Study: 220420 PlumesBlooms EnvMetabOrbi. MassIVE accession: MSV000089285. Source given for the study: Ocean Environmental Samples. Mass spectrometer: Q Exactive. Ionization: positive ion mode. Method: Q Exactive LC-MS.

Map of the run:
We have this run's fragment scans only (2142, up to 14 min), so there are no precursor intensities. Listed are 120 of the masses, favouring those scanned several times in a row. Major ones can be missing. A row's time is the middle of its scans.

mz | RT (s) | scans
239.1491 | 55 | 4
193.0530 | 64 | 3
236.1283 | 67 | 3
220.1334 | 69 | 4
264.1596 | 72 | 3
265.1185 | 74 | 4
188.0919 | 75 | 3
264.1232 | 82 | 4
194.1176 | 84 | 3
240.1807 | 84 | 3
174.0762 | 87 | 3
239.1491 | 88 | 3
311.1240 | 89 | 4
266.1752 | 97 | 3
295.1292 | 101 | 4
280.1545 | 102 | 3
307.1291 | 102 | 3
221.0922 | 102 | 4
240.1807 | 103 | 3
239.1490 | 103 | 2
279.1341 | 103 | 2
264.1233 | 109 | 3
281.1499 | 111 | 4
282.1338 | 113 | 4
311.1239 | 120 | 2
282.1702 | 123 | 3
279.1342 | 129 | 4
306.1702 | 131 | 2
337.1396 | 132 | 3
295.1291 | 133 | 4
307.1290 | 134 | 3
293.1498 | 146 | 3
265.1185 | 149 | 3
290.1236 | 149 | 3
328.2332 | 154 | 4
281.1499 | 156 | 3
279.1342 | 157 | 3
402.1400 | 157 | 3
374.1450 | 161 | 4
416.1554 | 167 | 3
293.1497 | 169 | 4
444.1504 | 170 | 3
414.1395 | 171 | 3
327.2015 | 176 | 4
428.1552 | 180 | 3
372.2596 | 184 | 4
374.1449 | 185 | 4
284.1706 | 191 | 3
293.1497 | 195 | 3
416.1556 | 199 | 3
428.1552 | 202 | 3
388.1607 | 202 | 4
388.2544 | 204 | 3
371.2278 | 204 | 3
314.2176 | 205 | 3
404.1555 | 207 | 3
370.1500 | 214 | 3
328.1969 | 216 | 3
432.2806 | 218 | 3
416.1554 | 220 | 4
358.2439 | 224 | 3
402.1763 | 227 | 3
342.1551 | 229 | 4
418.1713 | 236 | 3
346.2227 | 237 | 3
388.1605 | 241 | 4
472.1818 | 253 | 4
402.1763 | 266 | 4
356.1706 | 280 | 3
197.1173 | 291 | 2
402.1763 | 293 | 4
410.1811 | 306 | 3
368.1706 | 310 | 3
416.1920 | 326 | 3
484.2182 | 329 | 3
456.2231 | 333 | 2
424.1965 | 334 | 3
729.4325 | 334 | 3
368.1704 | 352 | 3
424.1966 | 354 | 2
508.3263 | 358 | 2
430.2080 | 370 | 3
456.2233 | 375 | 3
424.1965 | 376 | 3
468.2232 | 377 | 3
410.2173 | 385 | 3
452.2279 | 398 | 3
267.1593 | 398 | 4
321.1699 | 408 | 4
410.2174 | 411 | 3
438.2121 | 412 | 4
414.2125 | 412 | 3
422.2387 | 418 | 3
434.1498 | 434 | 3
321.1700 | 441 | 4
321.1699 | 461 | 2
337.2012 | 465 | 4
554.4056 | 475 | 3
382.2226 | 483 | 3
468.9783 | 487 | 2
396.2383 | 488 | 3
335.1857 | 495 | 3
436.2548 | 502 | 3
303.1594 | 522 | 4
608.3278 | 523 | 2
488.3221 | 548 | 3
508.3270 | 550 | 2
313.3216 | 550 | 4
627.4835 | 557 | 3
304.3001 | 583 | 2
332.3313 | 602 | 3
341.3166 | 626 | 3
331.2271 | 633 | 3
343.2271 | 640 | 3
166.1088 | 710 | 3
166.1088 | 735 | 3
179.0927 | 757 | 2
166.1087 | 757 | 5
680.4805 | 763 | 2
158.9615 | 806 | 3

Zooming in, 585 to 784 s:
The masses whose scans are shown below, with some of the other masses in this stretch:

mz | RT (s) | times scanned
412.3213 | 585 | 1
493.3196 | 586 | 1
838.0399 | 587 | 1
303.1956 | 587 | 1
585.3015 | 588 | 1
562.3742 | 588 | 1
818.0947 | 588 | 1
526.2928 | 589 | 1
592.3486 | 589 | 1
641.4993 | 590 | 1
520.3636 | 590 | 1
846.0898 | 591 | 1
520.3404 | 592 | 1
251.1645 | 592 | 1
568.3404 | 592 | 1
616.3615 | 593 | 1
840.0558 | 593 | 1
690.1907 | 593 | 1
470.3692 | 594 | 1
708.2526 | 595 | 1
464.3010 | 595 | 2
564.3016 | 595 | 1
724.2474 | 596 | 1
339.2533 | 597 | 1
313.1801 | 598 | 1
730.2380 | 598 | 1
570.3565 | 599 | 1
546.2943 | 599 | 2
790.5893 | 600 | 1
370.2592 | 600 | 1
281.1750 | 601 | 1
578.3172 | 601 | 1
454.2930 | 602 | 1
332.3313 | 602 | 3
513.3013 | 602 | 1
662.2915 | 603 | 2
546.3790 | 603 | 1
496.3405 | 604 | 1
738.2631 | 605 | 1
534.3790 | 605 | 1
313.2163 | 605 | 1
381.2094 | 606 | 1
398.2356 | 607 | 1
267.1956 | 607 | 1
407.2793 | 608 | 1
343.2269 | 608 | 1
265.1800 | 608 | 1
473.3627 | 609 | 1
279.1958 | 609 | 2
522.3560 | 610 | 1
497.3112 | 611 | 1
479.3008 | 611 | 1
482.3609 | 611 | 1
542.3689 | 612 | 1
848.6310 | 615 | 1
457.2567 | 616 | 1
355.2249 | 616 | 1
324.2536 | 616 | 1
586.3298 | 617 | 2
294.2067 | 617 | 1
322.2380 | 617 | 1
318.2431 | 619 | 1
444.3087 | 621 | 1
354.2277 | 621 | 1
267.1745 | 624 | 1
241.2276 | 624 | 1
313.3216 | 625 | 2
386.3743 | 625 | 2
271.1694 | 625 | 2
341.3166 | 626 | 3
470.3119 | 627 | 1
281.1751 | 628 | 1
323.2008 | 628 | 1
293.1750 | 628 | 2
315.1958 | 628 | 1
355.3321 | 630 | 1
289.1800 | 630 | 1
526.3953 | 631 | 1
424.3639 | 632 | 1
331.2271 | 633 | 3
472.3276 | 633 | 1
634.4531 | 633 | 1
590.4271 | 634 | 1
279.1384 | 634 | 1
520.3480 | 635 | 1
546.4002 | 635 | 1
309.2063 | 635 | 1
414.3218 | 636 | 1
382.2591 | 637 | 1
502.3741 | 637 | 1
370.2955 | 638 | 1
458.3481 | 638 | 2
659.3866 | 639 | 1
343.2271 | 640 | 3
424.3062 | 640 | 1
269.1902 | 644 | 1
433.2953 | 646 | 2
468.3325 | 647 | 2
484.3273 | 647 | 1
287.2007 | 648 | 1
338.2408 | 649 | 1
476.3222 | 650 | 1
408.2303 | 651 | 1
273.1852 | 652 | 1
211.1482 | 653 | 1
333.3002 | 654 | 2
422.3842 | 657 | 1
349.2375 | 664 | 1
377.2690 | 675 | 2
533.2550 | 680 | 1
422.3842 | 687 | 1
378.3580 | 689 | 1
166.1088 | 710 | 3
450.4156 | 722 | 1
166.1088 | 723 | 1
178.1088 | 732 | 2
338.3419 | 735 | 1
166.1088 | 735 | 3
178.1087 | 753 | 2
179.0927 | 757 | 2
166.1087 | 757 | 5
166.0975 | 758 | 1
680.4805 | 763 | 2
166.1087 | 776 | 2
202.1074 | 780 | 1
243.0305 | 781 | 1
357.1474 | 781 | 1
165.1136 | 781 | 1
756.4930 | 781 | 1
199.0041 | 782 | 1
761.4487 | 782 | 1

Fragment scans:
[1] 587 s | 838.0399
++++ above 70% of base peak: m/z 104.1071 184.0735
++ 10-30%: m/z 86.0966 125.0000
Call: Fragments with one fitting formula: 104.1071 C5H14NO+, 86.0966 C5H12N+. Commonly read as 104.1071 (choline), though other structures fit. Formula: undetermined. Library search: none.

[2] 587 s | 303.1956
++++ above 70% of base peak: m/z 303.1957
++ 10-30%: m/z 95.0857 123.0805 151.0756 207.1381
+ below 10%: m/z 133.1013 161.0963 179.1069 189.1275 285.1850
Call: The ion is C19H27O3+. Estimated probability 1.00.
Assigned peaks: 303.1957: C19H27O3+ (precursor); 285.1850: C19H25O2+ (H2O lost); 207.1381: C13H19O2+ (C6H8O lost); 189.1275: C13H17O+; 179.1069: C11H15O2+; 161.0963: C11H13O+; 151.0756: C9H11O2+; 133.1013: C10H13+; 123.0805: C8H11O+; 95.0857: C7H11+

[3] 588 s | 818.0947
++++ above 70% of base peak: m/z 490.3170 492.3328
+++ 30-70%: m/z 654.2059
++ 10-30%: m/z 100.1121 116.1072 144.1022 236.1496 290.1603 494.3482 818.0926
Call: Fragments with one fitting formula: 144.1022 C7H14NO2+, 116.1072 C6H14NO+, 100.1121 C6H14N+. Formula: undetermined. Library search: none.

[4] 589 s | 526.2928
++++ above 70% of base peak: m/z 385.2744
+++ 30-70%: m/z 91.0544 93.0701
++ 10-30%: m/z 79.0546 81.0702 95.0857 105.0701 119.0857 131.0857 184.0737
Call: The ion is C27H45NO7P+. Estimated probability 1.00. Class: Glycerophospholipids.
Assigned peaks: 385.2744: C25H37O3+; 184.0737: C5H15NO4P+; 131.0857: C10H11+; 119.0857: C9H11+; 105.0701: C8H9+; 95.0857: C7H11+; 93.0701: C7H9+; 91.0544: C7H7+; 81.0702: C6H9+; 79.0546: C6H7+

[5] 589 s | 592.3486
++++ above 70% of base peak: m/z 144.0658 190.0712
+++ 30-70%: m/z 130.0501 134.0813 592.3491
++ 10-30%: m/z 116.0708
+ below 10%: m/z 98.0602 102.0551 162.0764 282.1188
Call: Tentative composition C32H50NO9+. A better scan would help confirm this. Estimated probability 0.74.
Assigned peaks: 592.3491: C32H50NO9+ (precursor); 282.1188: C10H20NO8+; 190.0712: C7H12NO5+; 162.0764: C6H12NO4+; 144.0658: C6H10NO3+; 134.0813: C5H12NO3+; 130.0501: C5H8NO3+; 116.0708: C5H10NO2+; 102.0551: C4H8NO2+; 98.0602: C5H8NO+

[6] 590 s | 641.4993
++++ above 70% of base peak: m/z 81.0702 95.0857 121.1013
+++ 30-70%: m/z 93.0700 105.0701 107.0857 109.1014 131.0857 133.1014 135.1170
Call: Ion C37H69O8+, likely [M+H]+ of C37H68O8; structure open. Estimated probability 0.89.
Assigned peaks: 135.1170: C10H15+; 133.1014: C10H13+; 131.0857: C10H11+; 121.1013: C9H13+; 109.1014: C8H13+; 107.0857: C8H11+; 105.0701: C8H9+; 95.0857: C7H11+; 93.0700: C7H9+; 81.0702: C6H9+

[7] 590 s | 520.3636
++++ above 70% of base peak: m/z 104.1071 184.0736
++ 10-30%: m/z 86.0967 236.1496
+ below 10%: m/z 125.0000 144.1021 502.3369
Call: Fragments are those of a lyso-DGTS or lyso-DGTA betaine lipid. Mass fits LDGTS 20:5, C30H49NO6, as [M+H]+.
Assigned peaks: 236.1496: C10H22NO5+

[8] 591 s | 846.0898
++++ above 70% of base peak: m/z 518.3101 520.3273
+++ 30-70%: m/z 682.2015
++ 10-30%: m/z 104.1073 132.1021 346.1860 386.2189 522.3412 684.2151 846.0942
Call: Fragments with one fitting formula: 132.1021 C6H14NO2+, 104.1073 C5H14NO+. Commonly read as 104.1073 (choline), though other structures fit. Formula: undetermined. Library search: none.

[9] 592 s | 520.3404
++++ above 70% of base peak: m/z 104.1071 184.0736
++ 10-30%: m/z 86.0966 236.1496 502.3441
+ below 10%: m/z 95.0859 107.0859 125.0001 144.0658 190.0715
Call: LPC 18:2, C26H50NO7P, [M+H]+; lysophosphatidylcholine by its class-specific fragments. Double-bond position and branching are not determined.
Assigned peaks: 184.0736: C5H15NO4P+; 144.0658: C6H10NO3+; 125.0001: C2H6O4P+; 107.0859: C8H11+; 104.1071: C5H14NO+; 95.0859: C7H11+; 86.0966: C5H12N+

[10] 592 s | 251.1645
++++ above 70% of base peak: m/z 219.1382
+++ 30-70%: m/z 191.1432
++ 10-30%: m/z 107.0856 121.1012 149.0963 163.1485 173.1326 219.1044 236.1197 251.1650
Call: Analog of Methyl jasmonate (CCC=CCC1C(=O)CCC1CC(=O)OC); mass difference +26.0157, +C2H2. Ion C15H23O3+, neutral C15H22O3. The formula is firmer than the structure.
Assigned peaks: 251.1650: C15H23O3+ (precursor); 219.1382: C14H19O2+ (CH4O lost); 191.1432: C13H19O+ (C2H4O2 lost); 173.1326: C13H17+ (C2H6O3 lost); 149.0963: C10H13O+; 121.1012: C9H13+; 107.0856: C8H11+

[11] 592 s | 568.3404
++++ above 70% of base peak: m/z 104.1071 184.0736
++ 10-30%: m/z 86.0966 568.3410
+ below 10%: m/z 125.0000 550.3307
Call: Fragments are those of a lysophosphatidylcholine. Mass fits LPC 22:6, C30H50NO7P, as [M+H]+.
Assigned peaks: 568.3410: C30H51NO7P+ (precursor); 550.3307: C30H49NO6P+ (H2O lost); 184.0736: C5H15NO4P+; 125.0000: C2H6O4P+; 104.1071: C5H14NO+; 86.0966: C5H12N+

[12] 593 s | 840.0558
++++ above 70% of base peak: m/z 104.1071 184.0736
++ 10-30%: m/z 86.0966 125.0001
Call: Fragments with one fitting formula: 104.1071 C5H14NO+, 86.0966 C5H12N+. Commonly read as 104.1071 (choline), though other structures fit. Formula: undetermined. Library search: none.

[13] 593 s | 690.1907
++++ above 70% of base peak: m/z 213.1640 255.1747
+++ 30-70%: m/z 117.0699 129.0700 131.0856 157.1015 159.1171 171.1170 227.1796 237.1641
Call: Fragments with one fitting formula: 171.1170 C13H15+, 159.1171 C12H15+, 157.1015 C12H13+, 131.0856 C10H11+, 129.0700 C10H9+, 117.0699 C9H9+. Formula: undetermined. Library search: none.

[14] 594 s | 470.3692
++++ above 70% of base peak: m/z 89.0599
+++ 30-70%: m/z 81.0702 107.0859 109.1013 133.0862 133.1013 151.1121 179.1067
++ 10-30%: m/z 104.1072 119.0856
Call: The ion is C23H52NO8+. Estimated probability 1.00.
Assigned peaks: 179.1067: C11H15O2+; 151.1121: C10H15O+; 133.1013: C10H13+; 133.0862: C6H13O3+; 119.0856: C9H11+; 109.1013: C8H13+; 107.0859: C8H11+; 89.0599: C4H9O2+; 81.0702: C6H9+

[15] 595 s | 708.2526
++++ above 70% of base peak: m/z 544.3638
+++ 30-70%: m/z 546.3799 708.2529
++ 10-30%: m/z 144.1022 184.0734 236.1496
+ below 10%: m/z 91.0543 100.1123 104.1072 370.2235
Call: Fragments with one fitting formula: 144.1022 C7H14NO2+, 104.1072 C5H14NO+, 100.1123 C6H14N+, 91.0543 C7H7+. Formula: undetermined. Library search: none.

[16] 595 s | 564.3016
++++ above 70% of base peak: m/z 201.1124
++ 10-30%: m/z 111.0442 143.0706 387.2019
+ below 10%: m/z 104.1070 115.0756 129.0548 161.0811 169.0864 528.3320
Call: Ion C26H46NO12+, likely [M+NH4]+ of C26H42O12; structure open. Estimated probability 0.94.
Assigned peaks: 387.2019: C19H31O8+; 201.1124: C10H17O4+; 169.0864: C9H13O3+; 161.0811: C7H13O4+; 143.0706: C7H11O3+; 129.0548: C6H9O3+; 115.0756: C6H11O2+; 111.0442: C6H7O2+

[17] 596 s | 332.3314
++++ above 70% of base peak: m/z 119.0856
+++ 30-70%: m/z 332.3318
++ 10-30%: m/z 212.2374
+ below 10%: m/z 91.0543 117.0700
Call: The ion is C23H42N+. Estimated probability 1.00. Class: Benzene and substituted derivatives.
Assigned peaks: 332.3318: C23H42N+ (precursor); 212.2374: C14H30N+; 119.0856: C9H11+; 91.0543: C7H7+

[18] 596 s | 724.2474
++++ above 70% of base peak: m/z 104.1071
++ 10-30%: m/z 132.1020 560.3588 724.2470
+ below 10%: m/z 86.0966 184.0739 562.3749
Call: Fragments with one fitting formula: 132.1020 C6H14NO2+, 104.1071 C5H14NO+. Commonly read as 104.1071 (choline), though other structures fit. Formula: undetermined. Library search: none.

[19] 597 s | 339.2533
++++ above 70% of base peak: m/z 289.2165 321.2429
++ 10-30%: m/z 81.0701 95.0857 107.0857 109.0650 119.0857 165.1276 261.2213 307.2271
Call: Ion C20H35O4+, likely [M+H]+ of C20H34O4; structure open. Estimated probability 0.99.
Assigned peaks: 321.2429: C20H33O3+ (H2O lost); 307.2271: C19H31O3+ (CH4O lost); 289.2165: C19H29O2+; 261.2213: C18H29O+ (C2H6O3 lost); 165.1276: C11H17O+; 119.0857: C9H11+; 109.0650: C7H9O+; 107.0857: C8H11+; 95.0857: C7H11+; 81.0701: C6H9+

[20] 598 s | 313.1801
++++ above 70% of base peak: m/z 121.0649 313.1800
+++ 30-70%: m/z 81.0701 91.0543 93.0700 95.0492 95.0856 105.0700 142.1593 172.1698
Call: The ion is C20H25O3+. Estimated probability 1.00.
Assigned peaks: 313.1800: C20H25O3+ (precursor); 121.0649: C8H9O+; 105.0700: C8H9+; 95.0856: C7H11+; 95.0492: C6H7O+; 93.0700: C7H9+; 91.0543: C7H7+; 81.0701: C6H9+

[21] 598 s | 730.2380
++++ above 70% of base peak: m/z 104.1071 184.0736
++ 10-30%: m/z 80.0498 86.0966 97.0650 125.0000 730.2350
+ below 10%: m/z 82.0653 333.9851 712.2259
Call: Fragments with one fitting formula: 104.1071 C5H14NO+, 97.0650 C6H9O+, 86.0966 C5H12N+, 82.0653 C5H8N+, 80.0498 C5H6N+. Commonly read as 104.1071 (choline), though other structures fit. Candidate ion formulas, none certain: C35H41ClN3O12+, score 0.10. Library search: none.

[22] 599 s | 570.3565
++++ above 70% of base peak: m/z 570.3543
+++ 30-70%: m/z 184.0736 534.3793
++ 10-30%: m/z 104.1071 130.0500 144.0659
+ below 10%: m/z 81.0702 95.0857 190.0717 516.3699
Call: [M+H]+ of LPC 22:5, C30H52NO7P (rule-based lipid annotation). Double-bond position and branching are not determined.
Assigned peaks: 570.3543: C30H53NO7P+ (precursor); 184.0736: C5H15NO4P+; 144.0659: C6H10NO3+; 130.0500: C5H8NO3+; 104.1071: C5H14NO+; 95.0857: C7H11+; 81.0702: C6H9+

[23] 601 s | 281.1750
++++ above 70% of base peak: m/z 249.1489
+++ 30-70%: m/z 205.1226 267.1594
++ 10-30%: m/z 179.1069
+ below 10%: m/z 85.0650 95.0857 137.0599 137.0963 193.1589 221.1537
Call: Ion C16H25O4+, likely [M+H]+ of C16H24O4; structure open. Estimated probability 0.96.
Assigned peaks: 267.1594: C15H23O4+ (CH2 lost); 249.1489: C15H21O3+ (CH4O lost); 221.1537: C14H21O2+ (C2H4O2 lost); 205.1226: C13H17O2+ (C3H8O2 lost); 193.1589: C13H21O+ (C3H4O3 lost); 179.1069: C11H15O2+; 137.0963: C9H13O+; 137.0599: C8H9O2+; 95.0857: C7H11+; 85.0650: C5H9O+

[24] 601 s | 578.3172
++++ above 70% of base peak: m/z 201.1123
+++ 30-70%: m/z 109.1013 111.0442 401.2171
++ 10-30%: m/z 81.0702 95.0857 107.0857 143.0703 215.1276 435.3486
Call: Ion C27H48NO12+, likely [M+NH4]+ of C27H44O12; structure open. Estimated probability 0.94.
Assigned peaks: 401.2171: C20H33O8+; 215.1276: C11H19O4+; 201.1123: C10H17O4+; 143.0703: C7H11O3+; 111.0442: C6H7O2+; 109.1013: C8H13+; 107.0857: C8H11+; 95.0857: C7H11+; 81.0702: C6H9+

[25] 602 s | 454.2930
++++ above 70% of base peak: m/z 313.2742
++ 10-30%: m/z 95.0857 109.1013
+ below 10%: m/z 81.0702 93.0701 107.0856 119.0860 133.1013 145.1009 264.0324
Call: Level 3: LPE 16:0 | C21H44NO7P | [M+H]+. Branching and the place of the chain on the backbone are not determined.
Assigned peaks: 313.2742: C19H37O3+; 145.1009: C11H13+; 133.1013: C10H13+; 119.0860: C9H11+; 109.1013: C8H13+; 107.0856: C8H11+; 95.0857: C7H11+; 93.0701: C7H9+; 81.0702: C6H9+

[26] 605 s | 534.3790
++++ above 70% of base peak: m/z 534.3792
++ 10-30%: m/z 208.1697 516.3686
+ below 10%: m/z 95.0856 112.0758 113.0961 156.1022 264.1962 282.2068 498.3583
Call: The ion is C31H52NO6+. Estimated probability 0.97.
Assigned peaks: 534.3792: C31H52NO6+ (precursor); 516.3686: C31H50NO5+ (H2O lost); 498.3583: C31H48NO4+ (2 H2O lost); 282.2068: C16H28NO3+; 264.1962: C16H26NO2+; 208.1697: C13H22NO+; 156.1022: C8H14NO2+; 113.0961: C7H13O+; 112.0758: C6H10NO+; 95.0856: C7H11+

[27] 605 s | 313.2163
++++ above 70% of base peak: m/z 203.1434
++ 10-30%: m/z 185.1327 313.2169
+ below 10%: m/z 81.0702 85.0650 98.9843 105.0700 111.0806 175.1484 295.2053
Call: The ion is C21H29O2+. Estimated probability 0.99.
Assigned peaks: 313.2169: C21H29O2+ (precursor); 295.2053: C21H27O+ (H2O lost); 203.1434: C14H19O+; 185.1327: C14H17+; 175.1484: C13H19+; 111.0806: C7H11O+; 85.0650: C5H9O+

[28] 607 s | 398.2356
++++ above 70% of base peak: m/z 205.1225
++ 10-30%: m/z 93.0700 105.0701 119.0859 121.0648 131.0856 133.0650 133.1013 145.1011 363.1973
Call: Candidate ion formulas, none certain: C21H36NO4S+, score 0.53. Under C21H36NO4S+: fragments: 205.1225 C13H17O2+, 145.1011 C11H13+, 133.1013 C10H13+, 133.0650 C9H9O+, 131.0856 C10H11+, 121.0648 C8H9O+, 119.0859 C9H11+, 105.0701 C8H9+, 93.0700 C7H9+. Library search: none.

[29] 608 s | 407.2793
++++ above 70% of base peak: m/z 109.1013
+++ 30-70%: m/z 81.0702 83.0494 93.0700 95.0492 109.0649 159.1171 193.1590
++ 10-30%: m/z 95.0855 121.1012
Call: The ion is C24H39O5+. Estimated probability 1.00.
Assigned peaks: 193.1590: C13H21O+; 159.1171: C12H15+; 121.1012: C9H13+; 109.1013: C8H13+; 109.0649: C7H9O+; 95.0855: C7H11+; 95.0492: C6H7O+; 93.0700: C7H9+; 83.0494: C5H7O+; 81.0702: C6H9+

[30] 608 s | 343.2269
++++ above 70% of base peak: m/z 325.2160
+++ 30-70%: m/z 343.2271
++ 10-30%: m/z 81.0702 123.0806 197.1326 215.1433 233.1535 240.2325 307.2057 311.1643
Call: The ion is C22H31O3+. Estimated probability 1.00.
Assigned peaks: 343.2271: C22H31O3+ (precursor); 325.2160: C22H29O2+ (H2O lost); 307.2057: C22H27O+ (2 H2O lost); 233.1535: C15H21O2+; 215.1433: C15H19O+; 197.1326: C15H17+; 123.0806: C8H11O+; 81.0702: C6H9+

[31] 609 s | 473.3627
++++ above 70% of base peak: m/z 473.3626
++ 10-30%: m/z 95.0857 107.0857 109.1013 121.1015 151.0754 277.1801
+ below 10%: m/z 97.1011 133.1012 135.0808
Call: The ion is C30H49O4+. Estimated probability 1.00.
Assigned peaks: 473.3626: C30H49O4+ (precursor); 277.1801: C17H25O3+; 151.0754: C9H11O2+; 135.0808: C9H11O+; 133.1012: C10H13+; 121.1015: C9H13+; 109.1013: C8H13+; 107.0857: C8H11+; 97.1011: C7H13+; 95.0857: C7H11+

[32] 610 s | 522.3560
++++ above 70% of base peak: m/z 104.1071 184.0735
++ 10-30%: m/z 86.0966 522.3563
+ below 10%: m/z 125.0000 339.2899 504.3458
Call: LPC 18:1, C26H52NO7P, [M+H]+; lysophosphatidylcholine by its class-specific fragments. The chain is known only by its carbons and double bonds.
Assigned peaks: 522.3563: C26H53NO7P+ (precursor); 504.3458: C26H51NO6P+ (H2O lost); 184.0735: C5H15NO4P+; 125.0000: C2H6O4P+; 104.1071: C5H14NO+; 86.0966: C5H12N+

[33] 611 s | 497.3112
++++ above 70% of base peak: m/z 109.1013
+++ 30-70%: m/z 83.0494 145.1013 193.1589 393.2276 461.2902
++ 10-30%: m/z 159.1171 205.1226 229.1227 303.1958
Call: The ion is C27H45O8+. Estimated probability 0.98.
Assigned peaks: 461.2902: C27H41O6+ (2 H2O lost); 393.2276: C22H33O6+; 303.1958: C19H27O3+; 229.1227: C15H17O2+; 205.1226: C13H17O2+; 193.1589: C13H21O+; 159.1171: C12H15+; 145.1013: C11H13+; 109.1013: C8H13+; 83.0494: C5H7O+

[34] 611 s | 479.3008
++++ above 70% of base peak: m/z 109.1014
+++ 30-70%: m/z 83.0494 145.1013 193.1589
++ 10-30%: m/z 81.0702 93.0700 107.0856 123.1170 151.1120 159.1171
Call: The ion is C27H43O7+. Estimated probability 1.00.
Assigned peaks: 193.1589: C13H21O+; 159.1171: C12H15+; 151.1120: C10H15O+; 145.1013: C11H13+; 123.1170: C9H15+; 109.1014: C8H13+; 107.0856: C8H11+; 93.0700: C7H9+; 83.0494: C5H7O+; 81.0702: C6H9+

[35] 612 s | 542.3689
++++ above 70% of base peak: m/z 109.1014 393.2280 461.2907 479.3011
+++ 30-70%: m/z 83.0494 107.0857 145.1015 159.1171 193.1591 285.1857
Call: Ion C29H52NO8+, likely [M+NH4]+ of C29H48O8; structure open. Estimated probability 0.87.
Assigned peaks: 479.3011: C27H43O7+; 461.2907: C27H41O6+; 285.1857: C19H25O2+; 193.1591: C13H21O+; 159.1171: C12H15+; 145.1015: C11H13+; 109.1014: C8H13+; 107.0857: C8H11+; 83.0494: C5H7O+

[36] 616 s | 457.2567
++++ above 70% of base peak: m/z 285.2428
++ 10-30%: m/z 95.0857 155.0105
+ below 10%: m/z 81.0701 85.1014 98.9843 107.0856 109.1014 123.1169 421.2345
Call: Probably LPG 14:0, C20H41O9P, as [M+H]+. Estimated probability 0.86.
Assigned peaks: 421.2345: C20H38O7P+ (2 H2O lost); 285.2428: C17H33O3+; 155.0105: C3H8O5P+; 109.1014: C8H13+; 98.9843: H4O4P+; 95.0857: C7H11+; 81.0701: C6H9+

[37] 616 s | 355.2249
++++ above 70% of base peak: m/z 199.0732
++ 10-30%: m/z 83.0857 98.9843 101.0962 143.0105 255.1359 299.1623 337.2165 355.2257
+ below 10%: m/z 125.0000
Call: Ion C16H36O6P+, likely [M+H]+ of C16H35O6P; structure open. Estimated probability 0.96. Class: Organic phosphoric acids and derivatives.
Structure candidates for C16H35O6P [M+H]+, most likely first: CCCCOCCOP(=O)(OCCCC)OCCOCCCC (in silico) (0.22); something else (0.78)
Assigned peaks: 355.2257: C16H36O6P+ (precursor); 299.1623: C12H28O6P+ (C4H8 lost); 255.1359: C10H24O5P+; 199.0732: C6H16O5P+; 143.0105: C2H8O5P+; 125.0000: C2H6O4P+; 101.0962: C6H13O+; 98.9843: H4O4P+; 83.0857: C6H11+

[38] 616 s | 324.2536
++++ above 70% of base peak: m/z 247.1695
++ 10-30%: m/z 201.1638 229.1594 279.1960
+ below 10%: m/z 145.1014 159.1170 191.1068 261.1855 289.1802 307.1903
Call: The ion is C19H34NO3+. Estimated probability 1.00.
Assigned peaks: 279.1960: C17H27O3+ (C2H7N lost); 261.1855: C17H25O2+; 247.1695: C16H23O2+; 229.1594: C16H21O+; 159.1170: C12H15+; 145.1014: C11H13+

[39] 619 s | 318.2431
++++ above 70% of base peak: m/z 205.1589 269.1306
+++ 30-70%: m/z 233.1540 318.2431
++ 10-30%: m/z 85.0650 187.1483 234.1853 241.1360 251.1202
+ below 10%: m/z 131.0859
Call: Tentative composition C20H32NO2+. Estimated probability 0.85.
Assigned peaks: 318.2431: C20H32NO2+ (precursor); 234.1853: C15H24NO+ (C5H8O lost); 233.1540: C15H21O2+ (C5H11N lost); 205.1589: C14H21O+; 187.1483: C14H19+; 131.0859: C10H11+; 85.0650: C5H9O+

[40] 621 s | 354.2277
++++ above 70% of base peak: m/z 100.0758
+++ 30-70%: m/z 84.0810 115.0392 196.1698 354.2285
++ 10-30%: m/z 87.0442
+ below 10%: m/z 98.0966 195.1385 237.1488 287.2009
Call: Tentative composition C19H32NO5+. Estimated probability 0.80.
Assigned peaks: 354.2285: C19H32NO5+ (precursor); 237.1488: C14H21O3+; 196.1698: C12H22NO+; 115.0392: C5H7O3+; 100.0758: C5H10NO+; 87.0442: C4H7O2+; 84.0810: C5H10N+

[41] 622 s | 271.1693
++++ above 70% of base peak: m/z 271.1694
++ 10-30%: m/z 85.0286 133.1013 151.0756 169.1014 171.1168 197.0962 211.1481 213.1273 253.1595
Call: The ion is C18H23O2+. Estimated probability 1.00.
Assigned peaks: 271.1694: C18H23O2+ (precursor); 253.1595: C18H21O+ (H2O lost); 213.1273: C15H17O+ (C3H6O lost); 211.1481: C16H19+ (C2H4O2 lost); 197.0962: C14H13O+ (C4H10O lost); 171.1168: C13H15+; 169.1014: C13H13+; 151.0756: C9H11O2+; 133.1013: C10H13+; 85.0286: C4H5O2+

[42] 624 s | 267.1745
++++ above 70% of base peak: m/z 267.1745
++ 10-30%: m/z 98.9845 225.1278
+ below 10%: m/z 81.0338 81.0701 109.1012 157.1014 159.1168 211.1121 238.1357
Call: The ion is C19H23O+. Estimated probability 1.00.
Structure candidates for C19H24O2 [M+H-H2O]+, most likely first: Methyltrienolone, CC1(O)CCC2C3CCC4=CC(=O)CCC4=C3C=CC21C (0.16); C=C1CC23C=CC4=C(CO)C(=O)CCC4(C)C2CCC1C3 (0.04); 16-Oxocafestol, CC12CCc3occc3C1CCC13CC(=O)C(CCC12)C3 (0.04); something else (0.76)
Assigned peaks: 267.1745: C19H23O+ (precursor); 238.1357: C17H18O+•; 225.1278: C16H17O+ (C3H6 lost); 211.1121: C15H15O+ (C4H8 lost); 159.1168: C12H15+; 157.1014: C12H13+; 109.1012: C8H13+; 81.0701: C6H9+; 81.0338: C5H5O+

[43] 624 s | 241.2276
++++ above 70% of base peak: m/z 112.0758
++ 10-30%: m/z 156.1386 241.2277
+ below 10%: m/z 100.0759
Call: The ion is C14H29N2O+. Estimated probability 0.99.
Structure candidates for C14H28N2O [M+H]+, most likely first: N,N-dibutylpiperidine-1-carboxamide, CCCCN(CCCC)C(=O)N1CCCCC1 (0.30); something else (0.70)
Assigned peaks: 241.2277: C14H29N2O+ (precursor); 156.1386: C9H18NO+ (C5H11N lost); 112.0758: C6H10NO+

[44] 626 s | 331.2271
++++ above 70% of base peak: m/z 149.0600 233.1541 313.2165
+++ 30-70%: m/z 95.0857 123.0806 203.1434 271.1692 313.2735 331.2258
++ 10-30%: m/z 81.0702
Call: The ion is C21H31O3+. Estimated probability 1.00.
Assigned peaks: 331.2258: C21H31O3+ (precursor); 313.2165: C21H29O2+ (H2O lost); 271.1692: C18H23O2+ (C3H8O lost); 233.1541: C15H21O2+ (C6H10O lost); 203.1434: C14H19O+; 149.0600: C9H9O2+; 123.0806: C8H11O+; 95.0857: C7H11+; 81.0702: C6H9+

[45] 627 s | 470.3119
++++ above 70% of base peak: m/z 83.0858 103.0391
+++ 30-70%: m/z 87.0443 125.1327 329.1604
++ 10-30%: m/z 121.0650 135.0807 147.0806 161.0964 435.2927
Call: Ion C25H44NO7+, likely [M+NH4]+ of C25H40O7; structure open. Estimated probability 0.86.
Assigned peaks: 329.1604: C16H25O7+; 161.0964: C11H13O+; 147.0806: C10H11O+; 135.0807: C9H11O+; 125.1327: C9H17+; 121.0650: C8H9O+; 103.0391: C4H7O3+; 87.0443: C4H7O2+; 83.0858: C6H11+

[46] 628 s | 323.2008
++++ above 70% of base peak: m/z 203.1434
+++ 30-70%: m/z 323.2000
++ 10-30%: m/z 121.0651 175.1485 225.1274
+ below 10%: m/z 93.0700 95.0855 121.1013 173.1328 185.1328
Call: Tentative composition C22H27O2+. Estimated probability 0.83.
Assigned peaks: 323.2000: C22H27O2+ (precursor); 225.1274: C16H17O+ (C6H10O lost); 203.1434: C14H19O+; 185.1328: C14H17+; 175.1485: C13H19+; 173.1328: C13H17+; 121.1013: C9H13+; 121.0651: C8H9O+; 95.0855: C7H11+; 93.0700: C7H9+

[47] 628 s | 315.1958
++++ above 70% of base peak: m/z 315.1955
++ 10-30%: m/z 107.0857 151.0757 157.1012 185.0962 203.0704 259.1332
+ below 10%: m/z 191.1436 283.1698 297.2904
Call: The ion is C20H27O3+. Estimated probability 0.99.
Assigned peaks: 315.1955: C20H27O3+ (precursor); 283.1698: C19H23O2+ (CH4O lost); 259.1332: C16H19O3+ (C4H8 lost); 203.0704: C12H11O3+; 191.1436: C13H19O+; 185.0962: C13H13O+; 157.1012: C12H13+; 151.0757: C9H11O2+; 107.0857: C8H11+

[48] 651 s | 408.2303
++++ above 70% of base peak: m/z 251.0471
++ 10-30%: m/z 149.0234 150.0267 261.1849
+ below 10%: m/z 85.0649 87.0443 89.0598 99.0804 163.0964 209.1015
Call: Fragments with one fitting formula: 163.0964 C7H15O4+, 99.0804 C6H11O+, 87.0443 C4H7O2+, 85.0649 C5H9O+. Candidate ion formulas, none certain: C22H35NO4P+, score 0.23. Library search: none.

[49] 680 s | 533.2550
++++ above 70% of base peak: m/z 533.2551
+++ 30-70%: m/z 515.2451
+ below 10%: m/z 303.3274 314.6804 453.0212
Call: Ion C33H33N4O3+, likely [M+H]+ of C33H32N4O3; structure open. Estimated probability 0.75. Class: Tetrapyrroles and derivatives. A better scan would help confirm this.
Assigned peaks: 533.2551: C33H33N4O3+ (precursor); 515.2451: C33H31N4O2+ (H2O lost)

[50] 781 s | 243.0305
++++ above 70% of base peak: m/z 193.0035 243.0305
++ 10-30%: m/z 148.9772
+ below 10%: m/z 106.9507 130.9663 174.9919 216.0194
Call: Reads as metal adduct ion. Estimated probability 0.58.

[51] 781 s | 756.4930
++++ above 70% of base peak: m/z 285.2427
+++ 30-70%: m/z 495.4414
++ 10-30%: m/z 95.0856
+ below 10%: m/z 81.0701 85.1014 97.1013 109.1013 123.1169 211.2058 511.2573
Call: The fragments point to sulfoquinovosyldiacylglycerol: SQDG 14:0_14:0, C37H70O12S, [M+NH4]+. The spectrum gives chain length, not branching or attachment site.
Assigned peaks: 511.2573: C23H43O10S+; 495.4414: C31H59O4+; 285.2427: C17H33O3+; 211.2058: C14H27O+; 123.1169: C9H15+; 109.1013: C8H13+; 97.1013: C7H13+; 95.0856: C7H11+; 85.1014: C6H13+; 81.0701: C6H9+

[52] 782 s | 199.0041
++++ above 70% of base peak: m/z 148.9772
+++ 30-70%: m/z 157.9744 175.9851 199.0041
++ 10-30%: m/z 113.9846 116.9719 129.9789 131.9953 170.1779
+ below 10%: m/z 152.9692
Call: Reads as inorganic or metal-containing ion. Estimated probability 0.80.

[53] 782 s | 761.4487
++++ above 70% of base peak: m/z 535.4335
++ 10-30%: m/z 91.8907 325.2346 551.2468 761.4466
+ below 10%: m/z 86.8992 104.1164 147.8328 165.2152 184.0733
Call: Appears at about the same time as scan 51, and the two masses fit one molecule, C37H70O12S, as [M+NH4]+ there and [M+Na]+ here. Probably SQDG 28:0, C37H70O12S, as [M+Na]+. Estimated probability 0.71.
Assigned peaks: 761.4466: C37H70NaO12S+ (precursor); 535.4335: C31H60NaO5+; 325.2346: C17H34NaO4+

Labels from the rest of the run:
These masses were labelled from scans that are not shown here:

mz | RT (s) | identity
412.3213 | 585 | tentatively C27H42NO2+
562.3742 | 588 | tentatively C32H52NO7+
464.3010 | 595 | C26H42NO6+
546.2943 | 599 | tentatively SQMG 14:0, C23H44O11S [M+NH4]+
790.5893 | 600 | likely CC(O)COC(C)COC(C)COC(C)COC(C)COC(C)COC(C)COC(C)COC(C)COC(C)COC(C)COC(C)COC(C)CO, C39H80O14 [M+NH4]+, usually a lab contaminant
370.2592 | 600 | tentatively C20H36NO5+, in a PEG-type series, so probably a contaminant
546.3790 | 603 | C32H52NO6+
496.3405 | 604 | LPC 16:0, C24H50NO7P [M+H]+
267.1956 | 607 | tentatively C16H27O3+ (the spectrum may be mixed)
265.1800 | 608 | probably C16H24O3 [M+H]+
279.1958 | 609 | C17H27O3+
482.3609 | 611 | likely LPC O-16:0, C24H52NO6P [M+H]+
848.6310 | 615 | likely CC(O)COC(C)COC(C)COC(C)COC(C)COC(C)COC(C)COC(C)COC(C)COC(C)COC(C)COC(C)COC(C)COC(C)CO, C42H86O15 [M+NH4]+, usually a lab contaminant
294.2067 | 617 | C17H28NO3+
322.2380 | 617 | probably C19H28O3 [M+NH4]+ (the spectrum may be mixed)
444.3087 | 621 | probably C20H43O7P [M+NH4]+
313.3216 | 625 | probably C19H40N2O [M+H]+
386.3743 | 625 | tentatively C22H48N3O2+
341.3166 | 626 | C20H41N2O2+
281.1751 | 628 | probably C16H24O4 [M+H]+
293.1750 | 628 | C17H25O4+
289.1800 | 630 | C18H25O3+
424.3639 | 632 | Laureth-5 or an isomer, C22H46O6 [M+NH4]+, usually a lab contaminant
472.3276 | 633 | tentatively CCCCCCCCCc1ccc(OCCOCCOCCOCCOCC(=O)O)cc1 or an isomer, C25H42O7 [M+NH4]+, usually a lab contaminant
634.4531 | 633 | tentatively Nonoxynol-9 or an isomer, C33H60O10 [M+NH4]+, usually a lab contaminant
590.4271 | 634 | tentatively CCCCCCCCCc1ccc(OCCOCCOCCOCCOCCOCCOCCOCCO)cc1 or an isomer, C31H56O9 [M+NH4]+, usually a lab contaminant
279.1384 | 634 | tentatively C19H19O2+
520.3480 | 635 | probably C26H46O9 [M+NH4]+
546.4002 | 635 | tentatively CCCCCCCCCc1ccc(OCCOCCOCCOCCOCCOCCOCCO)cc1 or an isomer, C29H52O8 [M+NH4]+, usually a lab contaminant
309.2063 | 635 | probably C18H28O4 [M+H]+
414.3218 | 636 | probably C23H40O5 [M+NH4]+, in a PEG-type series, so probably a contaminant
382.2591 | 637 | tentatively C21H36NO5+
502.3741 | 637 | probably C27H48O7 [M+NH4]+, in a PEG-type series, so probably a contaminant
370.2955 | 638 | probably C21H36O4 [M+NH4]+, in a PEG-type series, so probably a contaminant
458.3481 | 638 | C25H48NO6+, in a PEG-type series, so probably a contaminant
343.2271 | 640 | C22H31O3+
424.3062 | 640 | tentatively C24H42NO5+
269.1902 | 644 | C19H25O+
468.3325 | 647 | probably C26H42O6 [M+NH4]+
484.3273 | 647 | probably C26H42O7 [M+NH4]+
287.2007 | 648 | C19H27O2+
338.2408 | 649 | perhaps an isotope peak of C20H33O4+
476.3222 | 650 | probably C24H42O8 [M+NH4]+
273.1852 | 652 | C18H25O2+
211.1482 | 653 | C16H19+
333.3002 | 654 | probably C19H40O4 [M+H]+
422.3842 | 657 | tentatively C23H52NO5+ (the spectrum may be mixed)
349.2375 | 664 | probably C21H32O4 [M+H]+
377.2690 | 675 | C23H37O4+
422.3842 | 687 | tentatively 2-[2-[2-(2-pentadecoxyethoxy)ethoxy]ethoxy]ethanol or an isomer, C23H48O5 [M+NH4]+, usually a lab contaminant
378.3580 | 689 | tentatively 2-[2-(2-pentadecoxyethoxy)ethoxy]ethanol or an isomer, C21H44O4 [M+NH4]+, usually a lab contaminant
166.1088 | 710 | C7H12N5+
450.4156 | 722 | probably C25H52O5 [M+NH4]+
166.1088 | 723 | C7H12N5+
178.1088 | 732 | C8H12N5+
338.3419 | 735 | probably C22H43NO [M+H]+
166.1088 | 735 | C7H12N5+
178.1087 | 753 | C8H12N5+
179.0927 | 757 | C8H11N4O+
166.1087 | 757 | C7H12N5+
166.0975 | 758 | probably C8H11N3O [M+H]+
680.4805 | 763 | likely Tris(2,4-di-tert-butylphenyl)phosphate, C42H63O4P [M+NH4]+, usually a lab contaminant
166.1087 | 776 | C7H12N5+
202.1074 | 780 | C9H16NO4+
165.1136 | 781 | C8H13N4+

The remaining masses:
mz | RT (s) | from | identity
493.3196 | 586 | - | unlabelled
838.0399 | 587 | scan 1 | unlabelled
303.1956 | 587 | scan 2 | C19H27O3+
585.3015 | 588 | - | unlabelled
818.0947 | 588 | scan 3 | unlabelled
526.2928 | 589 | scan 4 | C27H45NO7P+
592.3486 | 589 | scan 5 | tentatively C32H50NO9+
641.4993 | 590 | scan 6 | probably C37H68O8 [M+H]+
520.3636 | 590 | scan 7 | LDGTS 20:5, C30H49NO6 [M+H]+
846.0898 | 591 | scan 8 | unlabelled
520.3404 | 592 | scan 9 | LPC 18:2, C26H50NO7P [M+H]+
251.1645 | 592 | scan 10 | C15H23O3+
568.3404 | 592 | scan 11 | LPC 22:6, C30H50NO7P [M+H]+
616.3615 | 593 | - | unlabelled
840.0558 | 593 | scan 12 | unlabelled
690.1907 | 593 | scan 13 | unlabelled
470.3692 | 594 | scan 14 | C23H52NO8+
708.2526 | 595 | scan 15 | unlabelled
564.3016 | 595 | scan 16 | probably C26H42O12 [M+NH4]+
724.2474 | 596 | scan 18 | unlabelled
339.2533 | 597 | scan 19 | probably C20H34O4 [M+H]+
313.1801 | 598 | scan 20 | C20H25O3+
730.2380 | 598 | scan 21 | unlabelled
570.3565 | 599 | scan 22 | LPC 22:5, C30H52NO7P [M+H]+
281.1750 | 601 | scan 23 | probably C16H24O4 [M+H]+
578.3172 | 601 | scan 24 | probably C27H44O12 [M+NH4]+
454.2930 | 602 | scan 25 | LPE 16:0, C21H44NO7P [M+H]+
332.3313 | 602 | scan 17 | C23H42N+
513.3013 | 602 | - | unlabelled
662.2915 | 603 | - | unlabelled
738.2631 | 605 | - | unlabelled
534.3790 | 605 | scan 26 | C31H52NO6+
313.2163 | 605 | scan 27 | C21H29O2+
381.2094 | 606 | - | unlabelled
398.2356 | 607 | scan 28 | unlabelled
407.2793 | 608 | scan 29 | C24H39O5+
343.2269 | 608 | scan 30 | C22H31O3+
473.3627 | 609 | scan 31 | C30H49O4+
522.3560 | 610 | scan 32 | LPC 18:1, C26H52NO7P [M+H]+
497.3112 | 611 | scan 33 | C27H45O8+
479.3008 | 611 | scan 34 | C27H43O7+
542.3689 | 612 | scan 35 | probably C29H48O8 [M+NH4]+
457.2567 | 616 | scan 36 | likely LPG 14:0, C20H41O9P [M+H]+
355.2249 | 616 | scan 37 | probably C16H35O6P [M+H]+
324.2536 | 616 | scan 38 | C19H34NO3+
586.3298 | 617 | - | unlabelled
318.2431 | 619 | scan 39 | tentatively C20H32NO2+
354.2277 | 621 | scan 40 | tentatively C19H32NO5+
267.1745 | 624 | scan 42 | C19H23O+
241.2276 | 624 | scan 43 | C14H29N2O+
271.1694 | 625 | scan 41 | C18H23O2+
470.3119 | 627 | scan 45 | probably C25H40O7 [M+NH4]+
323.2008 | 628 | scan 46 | tentatively C22H27O2+
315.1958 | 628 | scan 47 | C20H27O3+
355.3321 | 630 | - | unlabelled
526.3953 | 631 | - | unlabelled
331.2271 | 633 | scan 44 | C21H31O3+
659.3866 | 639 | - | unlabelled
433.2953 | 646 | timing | probably [M+H-H2O]+ of the molecule that gives 468.3325 (C26H42O6)
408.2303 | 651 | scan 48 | unlabelled
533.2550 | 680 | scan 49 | probably C33H32N4O3 [M+H]+
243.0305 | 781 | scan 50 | probably a metal adduct ion
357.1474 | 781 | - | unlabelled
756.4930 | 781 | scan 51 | SQDG 14:0_14:0, C37H70O12S [M+NH4]+
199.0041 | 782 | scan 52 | probably an inorganic or metal-containing ion
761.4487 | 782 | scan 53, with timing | probably [M+Na]+ of the molecule that gives 756.4930 (SQDG 14:0_14:0)

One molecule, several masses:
- At 647 s, 2 masses probably come from one molecule, C26H42O6: 468.3325 [M+NH4]+ and 433.2953 [M+H-H2O]+.
- At 781 s, 2 masses probably come from one molecule, SQDG 14:0_14:0 (C37H70O12S): 756.4930 [M+NH4]+ and 761.4487 [M+Na]+.